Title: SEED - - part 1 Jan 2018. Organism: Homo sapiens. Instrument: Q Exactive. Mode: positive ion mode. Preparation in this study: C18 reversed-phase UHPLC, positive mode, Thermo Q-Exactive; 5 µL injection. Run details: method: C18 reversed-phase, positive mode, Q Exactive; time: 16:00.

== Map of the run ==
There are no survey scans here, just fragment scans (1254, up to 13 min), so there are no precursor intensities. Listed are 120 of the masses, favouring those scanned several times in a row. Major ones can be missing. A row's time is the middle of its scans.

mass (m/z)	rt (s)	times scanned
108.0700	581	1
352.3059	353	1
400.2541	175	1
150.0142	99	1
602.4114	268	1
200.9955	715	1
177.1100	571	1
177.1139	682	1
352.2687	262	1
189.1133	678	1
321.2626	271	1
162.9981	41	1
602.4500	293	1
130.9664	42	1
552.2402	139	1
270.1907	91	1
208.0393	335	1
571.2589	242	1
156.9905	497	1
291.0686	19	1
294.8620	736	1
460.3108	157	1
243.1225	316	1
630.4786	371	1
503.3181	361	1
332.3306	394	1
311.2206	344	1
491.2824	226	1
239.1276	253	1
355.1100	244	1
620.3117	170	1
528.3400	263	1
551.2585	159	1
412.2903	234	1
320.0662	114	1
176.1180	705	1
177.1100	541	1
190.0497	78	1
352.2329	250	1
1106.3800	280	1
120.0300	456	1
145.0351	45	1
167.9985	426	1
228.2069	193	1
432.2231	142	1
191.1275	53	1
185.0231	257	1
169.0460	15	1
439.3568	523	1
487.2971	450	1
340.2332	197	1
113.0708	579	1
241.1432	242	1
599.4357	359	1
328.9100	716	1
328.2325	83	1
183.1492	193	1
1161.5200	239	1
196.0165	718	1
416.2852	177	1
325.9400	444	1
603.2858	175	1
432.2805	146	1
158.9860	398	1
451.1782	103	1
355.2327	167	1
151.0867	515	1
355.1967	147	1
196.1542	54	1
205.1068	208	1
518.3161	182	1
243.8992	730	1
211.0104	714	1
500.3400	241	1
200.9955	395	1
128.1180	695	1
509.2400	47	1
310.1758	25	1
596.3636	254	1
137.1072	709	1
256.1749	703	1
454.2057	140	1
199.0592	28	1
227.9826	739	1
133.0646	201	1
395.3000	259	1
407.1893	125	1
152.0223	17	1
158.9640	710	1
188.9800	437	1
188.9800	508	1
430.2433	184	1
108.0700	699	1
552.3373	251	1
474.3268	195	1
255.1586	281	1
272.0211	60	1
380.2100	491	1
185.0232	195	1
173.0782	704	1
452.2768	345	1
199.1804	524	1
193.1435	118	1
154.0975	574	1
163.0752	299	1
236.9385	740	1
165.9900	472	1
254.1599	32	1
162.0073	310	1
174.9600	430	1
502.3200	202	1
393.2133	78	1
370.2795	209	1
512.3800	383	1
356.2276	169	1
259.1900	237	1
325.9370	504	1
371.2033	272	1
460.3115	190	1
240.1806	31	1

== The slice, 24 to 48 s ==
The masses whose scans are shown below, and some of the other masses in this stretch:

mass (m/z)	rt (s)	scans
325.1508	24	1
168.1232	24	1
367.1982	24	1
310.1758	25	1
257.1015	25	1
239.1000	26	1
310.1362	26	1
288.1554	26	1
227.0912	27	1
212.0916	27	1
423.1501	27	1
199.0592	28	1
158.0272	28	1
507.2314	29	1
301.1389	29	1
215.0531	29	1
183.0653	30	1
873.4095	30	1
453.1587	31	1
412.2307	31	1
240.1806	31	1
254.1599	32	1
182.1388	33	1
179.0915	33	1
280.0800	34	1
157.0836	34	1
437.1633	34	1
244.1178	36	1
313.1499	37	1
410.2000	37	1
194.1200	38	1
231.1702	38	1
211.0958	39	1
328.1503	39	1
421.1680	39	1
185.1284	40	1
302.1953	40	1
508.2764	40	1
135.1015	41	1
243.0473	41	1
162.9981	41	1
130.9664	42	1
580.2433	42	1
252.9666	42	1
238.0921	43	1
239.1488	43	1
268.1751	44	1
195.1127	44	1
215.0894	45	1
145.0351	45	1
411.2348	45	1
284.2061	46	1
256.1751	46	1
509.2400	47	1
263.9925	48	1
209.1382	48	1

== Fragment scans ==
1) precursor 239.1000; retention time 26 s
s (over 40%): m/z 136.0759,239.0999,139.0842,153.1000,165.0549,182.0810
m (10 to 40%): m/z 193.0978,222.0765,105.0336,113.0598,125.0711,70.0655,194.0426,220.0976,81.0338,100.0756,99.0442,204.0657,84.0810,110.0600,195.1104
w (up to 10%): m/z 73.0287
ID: Tentative composition C9H16N2NaO4+. Confidence 0.69. Likely class: Carboxylic acids and derivatives.
Ranked candidates for C9H16N2O4 [M+Na]+:
2,5-Bis(acetylamino)pentanoic acid, CC(=O)NCCCC(NC(C)=O)C(=O)O (0.25)
other (0.75)
Peaks:
239.0999 = C9H16N2NaO4+ precursor
195.1104 = C8H16N2NaO2+ loss of CO2
194.0426 = C7H9NNaO4+ loss of C2H7N
182.0810 = C9H12NO3+
165.0549 = C9H9O3+
153.1000 = C6H14N2NaO+ loss of C3H2O3
139.0842 = C5H12N2NaO+
136.0759 = C8H10NO+
125.0711 = C6H9N2O+
113.0598 = C6H9O2+
110.0600 = C6H8NO+
105.0336 = C7H5O+
100.0756 = C5H10NO+
99.0442 = C5H7O2+
84.0810 = C5H10N+
81.0338 = C5H5O+
73.0287 = C3H5O2+
70.0655 = C4H8N+

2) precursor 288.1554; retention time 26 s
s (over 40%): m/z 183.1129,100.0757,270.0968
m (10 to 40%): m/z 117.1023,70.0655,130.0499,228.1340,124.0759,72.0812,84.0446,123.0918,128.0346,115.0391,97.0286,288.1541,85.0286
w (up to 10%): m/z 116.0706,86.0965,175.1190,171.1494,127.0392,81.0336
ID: Likely formula C12H21N3O5 ([M+H]+, ion C12H22N3O5+). Confidence 0.98. Likely class: Carboxylic acids and derivatives.
Ranked candidates for C12H21N3O5 [M+H]+:
CC(=O)NCCCNC(=O)CCC(NC(C)=O)C(=O)O (in silico) (0.15)
other (0.85)
Peaks:
288.1541 = C12H22N3O5+ precursor
228.1340 = C10H18N3O3+ loss of C2H4O2
183.1129 = C9H15N2O2+
171.1494 = C9H19N2O+
130.0499 = C5H8NO3+
128.0346 = C5H6NO3+
127.0392 = C6H7O3+
124.0759 = C7H10NO+
123.0918 = C7H11N2+
117.1023 = C5H13N2O+
116.0706 = C5H10NO2+
115.0391 = C5H7O3+
100.0757 = C5H10NO+
97.0286 = C5H5O2+
86.0965 = C5H12N+
85.0286 = C4H5O2+
84.0446 = C4H6NO+
81.0336 = C5H5O+
72.0812 = C4H10N+
70.0655 = C4H8N+

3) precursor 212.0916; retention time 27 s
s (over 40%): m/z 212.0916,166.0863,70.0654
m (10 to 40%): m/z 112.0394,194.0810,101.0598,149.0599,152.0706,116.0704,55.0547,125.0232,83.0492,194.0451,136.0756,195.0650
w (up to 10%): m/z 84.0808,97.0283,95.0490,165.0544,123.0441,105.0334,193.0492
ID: Composition C10H14NO4+; not identified further. Confidence 1.00.
Peaks:
212.0916 = C10H14NO4+ precursor
195.0650 = C10H11O4+ loss of NH3
194.0810 = C10H12NO3+ loss of H2O
166.0863 = C9H12NO2+ loss of CH2O2
165.0544 = C9H9O3+ loss of CH5NO
152.0706 = C8H10NO2+ loss of C2H4O2
149.0599 = C9H9O2+ loss of CH5NO2
136.0756 = C8H10NO+ loss of C2H4O3
125.0232 = C6H5O3+ loss of C4H9NO
123.0441 = C7H7O2+ loss of C3H7NO2
116.0704 = C5H10NO2+ loss of C5H4O2
112.0394 = C5H6NO2+
105.0334 = C7H5O+
101.0598 = C5H9O2+
97.0283 = C5H5O2+
95.0490 = C6H7O+
84.0808 = C5H10N+
83.0492 = C5H7O+
70.0654 = C4H8N+
55.0547 = C4H7+

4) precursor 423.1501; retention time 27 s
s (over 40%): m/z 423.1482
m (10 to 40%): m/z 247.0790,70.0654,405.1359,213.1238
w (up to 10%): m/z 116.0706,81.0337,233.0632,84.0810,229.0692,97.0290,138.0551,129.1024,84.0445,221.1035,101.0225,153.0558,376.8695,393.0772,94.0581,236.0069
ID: By mass alone: 138.0551 C7H8NO2+, 129.1024 C6H13N2O+, 116.0706 C5H10NO2+, 97.0290 C5H5O2+, 84.0810 C5H10N+, 84.0445 C4H6NO+, 81.0337 C5H5O+, 70.0654 C4H8N+. No confident formula. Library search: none.

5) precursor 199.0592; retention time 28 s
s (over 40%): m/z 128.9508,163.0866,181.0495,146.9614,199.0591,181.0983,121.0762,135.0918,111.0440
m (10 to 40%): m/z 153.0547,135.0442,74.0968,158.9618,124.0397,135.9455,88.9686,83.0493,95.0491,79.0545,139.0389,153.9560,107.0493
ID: Neutral losses: H2O to 181.0495, CH2O2 to 153.0547, C2H4O2 to 139.0389, CH2O2 + H2O to 135.0442. By mass alone: 153.0547 C8H9O3+, 139.0389 C7H7O3+, 124.0397 C6H6NO2+, 111.0440 C6H7O2+, 107.0493 C7H7O+, 95.0491 C6H7O+, 83.0493 C5H7O+, 79.0545 C6H7+. No confident formula. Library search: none.

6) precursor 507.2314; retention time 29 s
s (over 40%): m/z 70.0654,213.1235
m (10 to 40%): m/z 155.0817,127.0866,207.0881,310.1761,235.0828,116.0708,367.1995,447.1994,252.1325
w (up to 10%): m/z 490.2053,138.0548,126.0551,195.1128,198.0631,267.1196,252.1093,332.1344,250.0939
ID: By mass alone: 155.0817 C7H11N2O2+, 138.0548 C7H8NO2+, 127.0866 C6H11N2O+, 126.0551 C6H8NO2+, 116.0708 C5H10NO2+, 70.0654 C4H8N+. Tentative formulas, best first: C20H35N4O11+, score 0.20. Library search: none.

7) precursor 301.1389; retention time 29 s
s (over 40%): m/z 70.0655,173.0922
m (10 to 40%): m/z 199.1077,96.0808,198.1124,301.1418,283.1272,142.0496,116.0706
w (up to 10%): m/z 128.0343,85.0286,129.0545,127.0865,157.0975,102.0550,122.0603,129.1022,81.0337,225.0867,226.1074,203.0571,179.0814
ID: Tentative composition C13H21N2O6+. Confidence 0.58.
Peaks:
301.1418 = C13H21N2O6+ precursor
226.1074 = C11H16NO4+ loss of C2H5NO2
225.0867 = C10H13N2O4+ loss of C3H8O2
199.1077 = C9H15N2O3+
198.1124 = C10H16NO3+
173.0922 = C7H13N2O3+
157.0975 = C7H13N2O2+
142.0496 = C6H8NO3+
129.1022 = C6H13N2O+
129.0545 = C6H9O3+
128.0343 = C5H6NO3+
127.0865 = C6H11N2O+
122.0603 = C7H8NO+
116.0706 = C5H10NO2+
102.0550 = C4H8NO2+
96.0808 = C6H10N+
85.0286 = C4H5O2+
81.0337 = C5H5O+
70.0655 = C4H8N+

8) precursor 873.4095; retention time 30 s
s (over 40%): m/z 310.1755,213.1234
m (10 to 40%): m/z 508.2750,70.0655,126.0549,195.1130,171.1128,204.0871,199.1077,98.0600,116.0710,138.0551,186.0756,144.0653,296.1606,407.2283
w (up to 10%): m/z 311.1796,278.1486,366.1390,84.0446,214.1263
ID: By mass alone: 171.1128 C8H15N2O2+, 144.0653 C6H10NO3+, 138.0551 C7H8NO2+, 126.0549 C6H8NO2+, 116.0710 C5H10NO2+, 98.0600 C5H8NO+, 84.0446 C4H6NO+, 70.0655 C4H8N+. No confident formula. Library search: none.

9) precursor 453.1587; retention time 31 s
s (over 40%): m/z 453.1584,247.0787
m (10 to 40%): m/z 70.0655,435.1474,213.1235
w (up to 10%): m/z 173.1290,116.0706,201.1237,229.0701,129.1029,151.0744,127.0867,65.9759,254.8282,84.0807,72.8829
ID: Neutral losses: H2O to 435.1474. Tentative formulas, best first: C23H25N4O4S+, score 0.53. The first would be C23H24N4O4S as [M+H]+. If C23H25N4O4S+: assigned ions: 435.1474 C23H23N4O3S+, 247.0787 C14H15O2S+, 213.1235 C10H17N2O3+, 201.1237 C9H17N2O3+, 173.1290 C8H17N2O2+, 129.1029 C6H13N2O+, 127.0867 C6H11N2O+, 116.0706 C5H10NO2+, 84.0807 C5H10N+, 70.0655 C4H8N+. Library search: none.

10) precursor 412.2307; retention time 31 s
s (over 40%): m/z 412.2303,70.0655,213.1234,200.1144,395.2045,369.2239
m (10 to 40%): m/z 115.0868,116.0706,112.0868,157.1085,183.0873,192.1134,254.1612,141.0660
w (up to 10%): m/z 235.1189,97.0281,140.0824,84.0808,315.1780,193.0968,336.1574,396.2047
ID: Likely formula C17H29N7O5 ([M+H]+, ion C17H30N7O5+). Confidence 0.99. Likely class: Polypeptides.
Peaks:
412.2303 = C17H30N7O5+ precursor
395.2045 = C17H27N6O5+ loss of NH3
369.2239 = C16H29N6O4+ loss of HNCO
315.1780 = C12H23N6O4+ loss of C5H7NO
254.1612 = C11H20N5O2+
235.1189 = C11H15N4O2+
213.1234 = C10H17N2O3+
200.1144 = C7H14N5O2+
193.0968 = C10H13N2O2+
192.1134 = C10H14N3O+
183.0873 = C7H11N4O2+
157.1085 = C6H13N4O+
141.0660 = C6H9N2O2+
140.0824 = C6H10N3O+
116.0706 = C5H10NO2+
115.0868 = C5H11N2O+
112.0868 = C5H10N3+
97.0281 = C5H5O2+
84.0808 = C5H10N+
70.0655 = C4H8N+

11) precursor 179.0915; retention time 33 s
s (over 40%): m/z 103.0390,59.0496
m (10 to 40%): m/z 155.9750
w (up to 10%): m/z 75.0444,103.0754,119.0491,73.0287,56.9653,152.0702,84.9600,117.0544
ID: Likely formula C7H14O5 ([M+H]+, ion C7H15O5+). Confidence 0.86. Likely class: Carboxylic acids and derivatives.
Ranked candidates for C7H14O5 [M+H]+:
2-(2-methoxyethoxy)ethyl 2-hydroxyacetate, COCCOCCOC(=O)CO (0.12)
other (0.88)
Peaks:
103.0754 = C5H11O2+ loss of C2H4O3
103.0390 = C4H7O3+ loss of C3H8O2
75.0444 = C3H7O2+
73.0287 = C3H5O2+
59.0496 = C3H7O+

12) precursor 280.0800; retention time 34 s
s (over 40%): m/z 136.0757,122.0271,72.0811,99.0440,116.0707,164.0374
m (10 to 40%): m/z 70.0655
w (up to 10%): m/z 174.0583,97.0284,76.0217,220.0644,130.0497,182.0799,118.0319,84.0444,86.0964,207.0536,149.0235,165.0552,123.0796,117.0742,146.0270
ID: By mass alone: 136.0757 C8H10NO+, 130.0497 C5H8NO3+, 116.0707 C5H10NO2+, 99.0440 C5H7O2+, 97.0284 C5H5O2+, 86.0964 C5H12N+, 84.0444 C4H6NO+, 72.0811 C4H10N+, 70.0655 C4H8N+. No confident formula. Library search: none.

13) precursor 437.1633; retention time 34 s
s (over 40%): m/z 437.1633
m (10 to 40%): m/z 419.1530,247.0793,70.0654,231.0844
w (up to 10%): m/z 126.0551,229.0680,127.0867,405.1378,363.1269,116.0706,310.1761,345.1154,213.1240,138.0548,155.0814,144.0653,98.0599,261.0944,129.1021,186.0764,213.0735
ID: Neutral losses: H2O to 419.1530, CH4O to 405.1378. By mass alone: 155.0814 C7H11N2O2+, 144.0653 C6H10NO3+, 138.0548 C7H8NO2+, 129.1021 C6H13N2O+, 127.0867 C6H11N2O+, 126.0551 C6H8NO2+, 116.0706 C5H10NO2+, 98.0599 C5H8NO+, 70.0654 C4H8N+. Tentative formulas, best first: C23H25N4O3S+, score 0.48. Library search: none.

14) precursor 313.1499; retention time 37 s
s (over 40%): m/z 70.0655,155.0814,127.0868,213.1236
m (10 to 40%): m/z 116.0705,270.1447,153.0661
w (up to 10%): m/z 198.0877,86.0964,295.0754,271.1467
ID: Likely formula C13H20N4O5 ([M+H]+, ion C13H21N4O5+). Confidence 1.00. Likely class: Polypeptides.
Ranked candidates for C13H20N4O5 [M+H]+:
NC(=O)NCC(=O)N1CCCC1C(=O)N1CCCC1C(=O)O (in silico) (0.19)
other (0.81)
Peaks:
270.1447 = C12H20N3O4+ loss of HNCO
213.1236 = C10H17N2O3+
198.0877 = C8H12N3O3+
155.0814 = C7H11N2O2+
153.0661 = C7H9N2O2+
127.0868 = C6H11N2O+
116.0705 = C5H10NO2+
70.0655 = C4H8N+

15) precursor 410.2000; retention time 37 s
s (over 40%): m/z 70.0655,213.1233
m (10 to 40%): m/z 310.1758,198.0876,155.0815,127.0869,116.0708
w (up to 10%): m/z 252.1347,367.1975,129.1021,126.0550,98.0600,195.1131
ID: By mass alone: 155.0815 C7H11N2O2+, 129.1021 C6H13N2O+, 127.0869 C6H11N2O+, 126.0550 C6H8NO2+, 116.0708 C5H10NO2+, 70.0655 C4H8N+. No confident formula. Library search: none.

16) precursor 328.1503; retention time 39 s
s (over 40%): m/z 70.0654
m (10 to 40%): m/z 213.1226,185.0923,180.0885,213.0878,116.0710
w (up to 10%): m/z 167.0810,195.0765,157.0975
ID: Tentatively Pro-Asp-Pro, O=C(O)CC(NC(=O)C1CCCN1)C(=O)N1CCCC1C(=O)O or a related isomer (C14H21N3O6, [M+H]+). Confidence 0.57.
Peaks:
213.1226 = C10H17N2O3+
213.0878 = C9H13N2O4+
195.0765 = C9H11N2O3+
185.0923 = C8H13N2O3+
180.0885 = C9H12N2O2+•
167.0810 = C8H11N2O2+
116.0710 = C5H10NO2+
70.0654 = C4H8N+

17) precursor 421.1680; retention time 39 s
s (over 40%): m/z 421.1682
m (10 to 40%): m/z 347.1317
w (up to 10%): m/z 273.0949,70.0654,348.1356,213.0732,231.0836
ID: Likely formula C16H30O11 ([M+Na]+, ion C16H30NaO11+). Confidence 0.97. Likely class: Organooxygen compounds.
Peaks:
421.1682 = C16H30NaO11+ precursor
347.1317 = C13H24NaO9+ loss of C3H6O2
273.0949 = C10H18NaO7+
231.0836 = C8H16NaO6+
213.0732 = C8H14NaO5+

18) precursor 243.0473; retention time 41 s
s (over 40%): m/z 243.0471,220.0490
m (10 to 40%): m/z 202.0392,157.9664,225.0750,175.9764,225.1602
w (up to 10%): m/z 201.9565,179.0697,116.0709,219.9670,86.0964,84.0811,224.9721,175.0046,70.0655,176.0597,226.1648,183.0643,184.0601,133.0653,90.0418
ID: No confident formula. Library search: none.

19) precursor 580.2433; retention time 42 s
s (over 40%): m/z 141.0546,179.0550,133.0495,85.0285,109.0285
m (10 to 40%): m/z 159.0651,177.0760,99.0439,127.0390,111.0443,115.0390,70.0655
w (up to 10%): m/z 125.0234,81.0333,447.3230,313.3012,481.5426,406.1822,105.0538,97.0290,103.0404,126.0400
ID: By mass alone: 141.0546 C7H9O3+, 127.0390 C6H7O3+, 125.0234 C6H5O3+, 115.0390 C5H7O3+, 111.0443 C6H7O2+, 109.0285 C6H5O2+, 99.0439 C5H7O2+, 85.0285 C4H5O2+, 81.0333 C5H5O+, 70.0655 C4H8N+. No confident formula. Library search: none.

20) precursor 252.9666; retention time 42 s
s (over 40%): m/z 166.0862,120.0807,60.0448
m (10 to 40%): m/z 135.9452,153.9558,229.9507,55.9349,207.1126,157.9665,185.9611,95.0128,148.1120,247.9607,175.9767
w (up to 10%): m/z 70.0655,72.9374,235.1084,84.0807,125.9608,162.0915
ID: By mass alone: 95.0128 C5H3O2+. No confident formula. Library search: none.

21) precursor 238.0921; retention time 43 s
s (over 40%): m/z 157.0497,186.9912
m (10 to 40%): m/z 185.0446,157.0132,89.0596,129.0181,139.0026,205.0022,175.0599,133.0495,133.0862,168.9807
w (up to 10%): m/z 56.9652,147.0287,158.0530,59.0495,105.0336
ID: Likely formula C8H12O7 ([M+NH4]+, ion C8H16NO7+). Confidence 0.98. Likely class: Carboxylic acids and derivatives.
Peaks:
185.0446 = C8H9O5+ loss of 2 H2O + NH3
175.0599 = C7H11O5+ loss of CH5NO2
157.0497 = C7H9O4+
157.0132 = C6H5O5+
147.0287 = C5H7O5+ loss of C3H9NO2
133.0862 = C6H13O3+
133.0495 = C5H9O4+
129.0181 = C5H5O4+
89.0596 = C4H9O2+

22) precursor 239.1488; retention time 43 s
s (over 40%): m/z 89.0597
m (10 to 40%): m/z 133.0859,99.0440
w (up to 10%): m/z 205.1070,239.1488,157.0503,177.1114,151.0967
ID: Composition C10H23O6+; not identified further. Confidence 1.00. Likely class: Organooxygen compounds. May be an in-source fragment.
Peaks:
239.1488 = C10H23O6+ precursor
205.1070 = C9H17O5+
133.0859 = C6H13O3+
99.0440 = C5H7O2+
89.0597 = C4H9O2+

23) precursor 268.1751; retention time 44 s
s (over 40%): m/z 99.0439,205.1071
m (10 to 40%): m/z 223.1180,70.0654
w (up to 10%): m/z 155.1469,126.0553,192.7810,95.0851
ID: Composition C11H26NO6+; not identified further. Confidence 0.99.
Peaks:
223.1180 = C9H19O6+ loss of C2H7N
205.1071 = C9H17O5+
99.0439 = C5H7O2+
95.0851 = C7H11+

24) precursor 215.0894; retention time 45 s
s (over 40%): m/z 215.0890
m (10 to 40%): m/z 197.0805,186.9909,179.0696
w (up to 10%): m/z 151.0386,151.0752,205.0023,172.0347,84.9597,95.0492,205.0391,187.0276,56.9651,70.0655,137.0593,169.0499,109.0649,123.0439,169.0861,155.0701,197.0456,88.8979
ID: Neutral losses: 2 H2O to 179.0696. By mass alone: 155.0701 C8H11O3+, 123.0439 C7H7O2+, 70.0655 C4H8N+. No confident formula. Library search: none.

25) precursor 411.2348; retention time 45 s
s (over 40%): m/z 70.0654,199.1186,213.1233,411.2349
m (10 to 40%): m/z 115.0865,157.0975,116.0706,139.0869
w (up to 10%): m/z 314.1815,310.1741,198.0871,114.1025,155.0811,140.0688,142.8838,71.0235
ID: Likely formula C18H30N6O5 ([M+H]+, ion C18H31N6O5+). Confidence 0.99. Likely class: Polypeptides.
Ranked candidates for C18H30N6O5 [M+H]+:
CC(=O)NC(CCCNC(=N)N)C(=O)N1CCCC1C(=O)N1CCCC1C(=O)O (in silico) (0.16)
other (0.84)
Peaks:
411.2349 = C18H31N6O5+ precursor
314.1815 = C13H24N5O4+ loss of C5H7NO
213.1233 = C10H17N2O3+
199.1186 = C8H15N4O2+
198.0871 = C8H12N3O3+
157.0975 = C7H13N2O2+
155.0811 = C7H11N2O2+
139.0869 = C7H11N2O+
116.0706 = C5H10NO2+
115.0865 = C5H11N2O+
114.1025 = C5H12N3+
71.0235 = C2H3N2O+
70.0654 = C4H8N+

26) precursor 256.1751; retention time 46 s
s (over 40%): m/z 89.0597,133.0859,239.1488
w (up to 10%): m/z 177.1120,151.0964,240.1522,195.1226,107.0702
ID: [M+NH4]+ of C10H22O6; probably pentaethylene glycol, OCCOCCOCCOCCOCCO or a near isomer. Confidence 0.75. Likely class: Organooxygen compounds.
Ranked candidates for C10H22O6 [M+NH4]+:
pentaethylene glycol, OCCOCCOCCOCCOCCO (0.46)
other (0.54)
Peaks:
239.1488 = C10H23O6+ loss of NH3
177.1120 = C8H17O4+
151.0964 = C6H15O4+
133.0859 = C6H13O3+
89.0597 = C4H9O2+

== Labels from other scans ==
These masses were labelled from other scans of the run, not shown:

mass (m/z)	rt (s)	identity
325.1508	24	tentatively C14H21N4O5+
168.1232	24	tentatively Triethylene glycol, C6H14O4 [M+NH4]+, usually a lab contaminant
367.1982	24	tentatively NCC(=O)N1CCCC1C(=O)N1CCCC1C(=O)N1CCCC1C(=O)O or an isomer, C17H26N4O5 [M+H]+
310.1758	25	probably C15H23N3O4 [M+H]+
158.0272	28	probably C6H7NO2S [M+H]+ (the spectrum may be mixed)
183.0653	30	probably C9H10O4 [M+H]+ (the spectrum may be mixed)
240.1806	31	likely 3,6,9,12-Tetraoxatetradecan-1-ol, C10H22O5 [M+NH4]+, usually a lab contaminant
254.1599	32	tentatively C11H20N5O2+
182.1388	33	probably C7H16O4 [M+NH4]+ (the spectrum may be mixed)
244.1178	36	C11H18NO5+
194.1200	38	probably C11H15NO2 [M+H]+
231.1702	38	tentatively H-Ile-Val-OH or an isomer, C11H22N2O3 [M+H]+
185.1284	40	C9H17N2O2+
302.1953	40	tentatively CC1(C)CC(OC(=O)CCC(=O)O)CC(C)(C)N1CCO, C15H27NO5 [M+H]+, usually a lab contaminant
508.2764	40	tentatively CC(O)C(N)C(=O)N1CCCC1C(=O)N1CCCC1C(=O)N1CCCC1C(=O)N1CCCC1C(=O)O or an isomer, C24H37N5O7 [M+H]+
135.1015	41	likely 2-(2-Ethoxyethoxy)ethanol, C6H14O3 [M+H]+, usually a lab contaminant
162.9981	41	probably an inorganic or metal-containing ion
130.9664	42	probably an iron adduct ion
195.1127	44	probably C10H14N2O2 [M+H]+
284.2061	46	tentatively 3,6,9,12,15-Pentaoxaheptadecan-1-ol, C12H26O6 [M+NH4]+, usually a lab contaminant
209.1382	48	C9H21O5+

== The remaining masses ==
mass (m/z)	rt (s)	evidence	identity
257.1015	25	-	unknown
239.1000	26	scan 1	tentatively C9H16N2NaO4+
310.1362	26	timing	probably [M+Na]+ of the molecule that gives 288.1554 (C12H21N3O5)
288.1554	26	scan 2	probably C12H21N3O5 [M+H]+
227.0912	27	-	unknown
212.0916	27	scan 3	C10H14NO4+
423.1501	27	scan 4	unknown
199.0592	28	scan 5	unknown
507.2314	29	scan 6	unknown
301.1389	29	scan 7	tentatively C13H21N2O6+
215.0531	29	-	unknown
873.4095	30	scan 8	unknown
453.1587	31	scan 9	unknown
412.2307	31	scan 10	probably C17H29N7O5 [M+H]+
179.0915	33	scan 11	probably C7H14O5 [M+H]+
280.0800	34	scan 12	unknown
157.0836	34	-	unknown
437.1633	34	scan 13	unknown
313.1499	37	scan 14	probably C13H20N4O5 [M+H]+
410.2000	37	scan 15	unknown
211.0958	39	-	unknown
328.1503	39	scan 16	tentatively Pro-Asp-Pro or an isomer, C14H21N3O6 [M+H]+
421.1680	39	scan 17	probably C16H30O11 [M+Na]+
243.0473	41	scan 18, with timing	probably [M+Na]+ of the molecule that gives 238.0921 (C8H12O7)
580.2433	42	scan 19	unknown
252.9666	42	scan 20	unknown
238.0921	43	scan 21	probably C8H12O7 [M+NH4]+
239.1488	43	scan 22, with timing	probably [M+H]+ of the molecule that gives 256.1751 (likely pentaethylene glycol or an isomer), usually a lab contaminant
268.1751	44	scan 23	C11H26NO6+
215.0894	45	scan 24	unknown
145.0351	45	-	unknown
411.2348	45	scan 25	probably C18H30N6O5 [M+H]+
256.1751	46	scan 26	likely pentaethylene glycol or an isomer, C10H22O6 [M+NH4]+, usually a lab contaminant
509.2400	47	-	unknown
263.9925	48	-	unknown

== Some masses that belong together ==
- At 26 s, 2 masses probably come from one molecule, C12H21N3O5: 288.1554 [M+H]+ and 310.1362 [M+Na]+.
- At 43 s, 2 masses probably come from one molecule, C8H12O7: 238.0921 [M+NH4]+ and 243.0473 [M+Na]+.
- At 46 s, 2 masses probably come from one molecule, likely pentaethylene glycol or an isomer (C10H22O6), usually a lab contaminant: 256.1751 [M+NH4]+ and 239.1488 [M+H]+.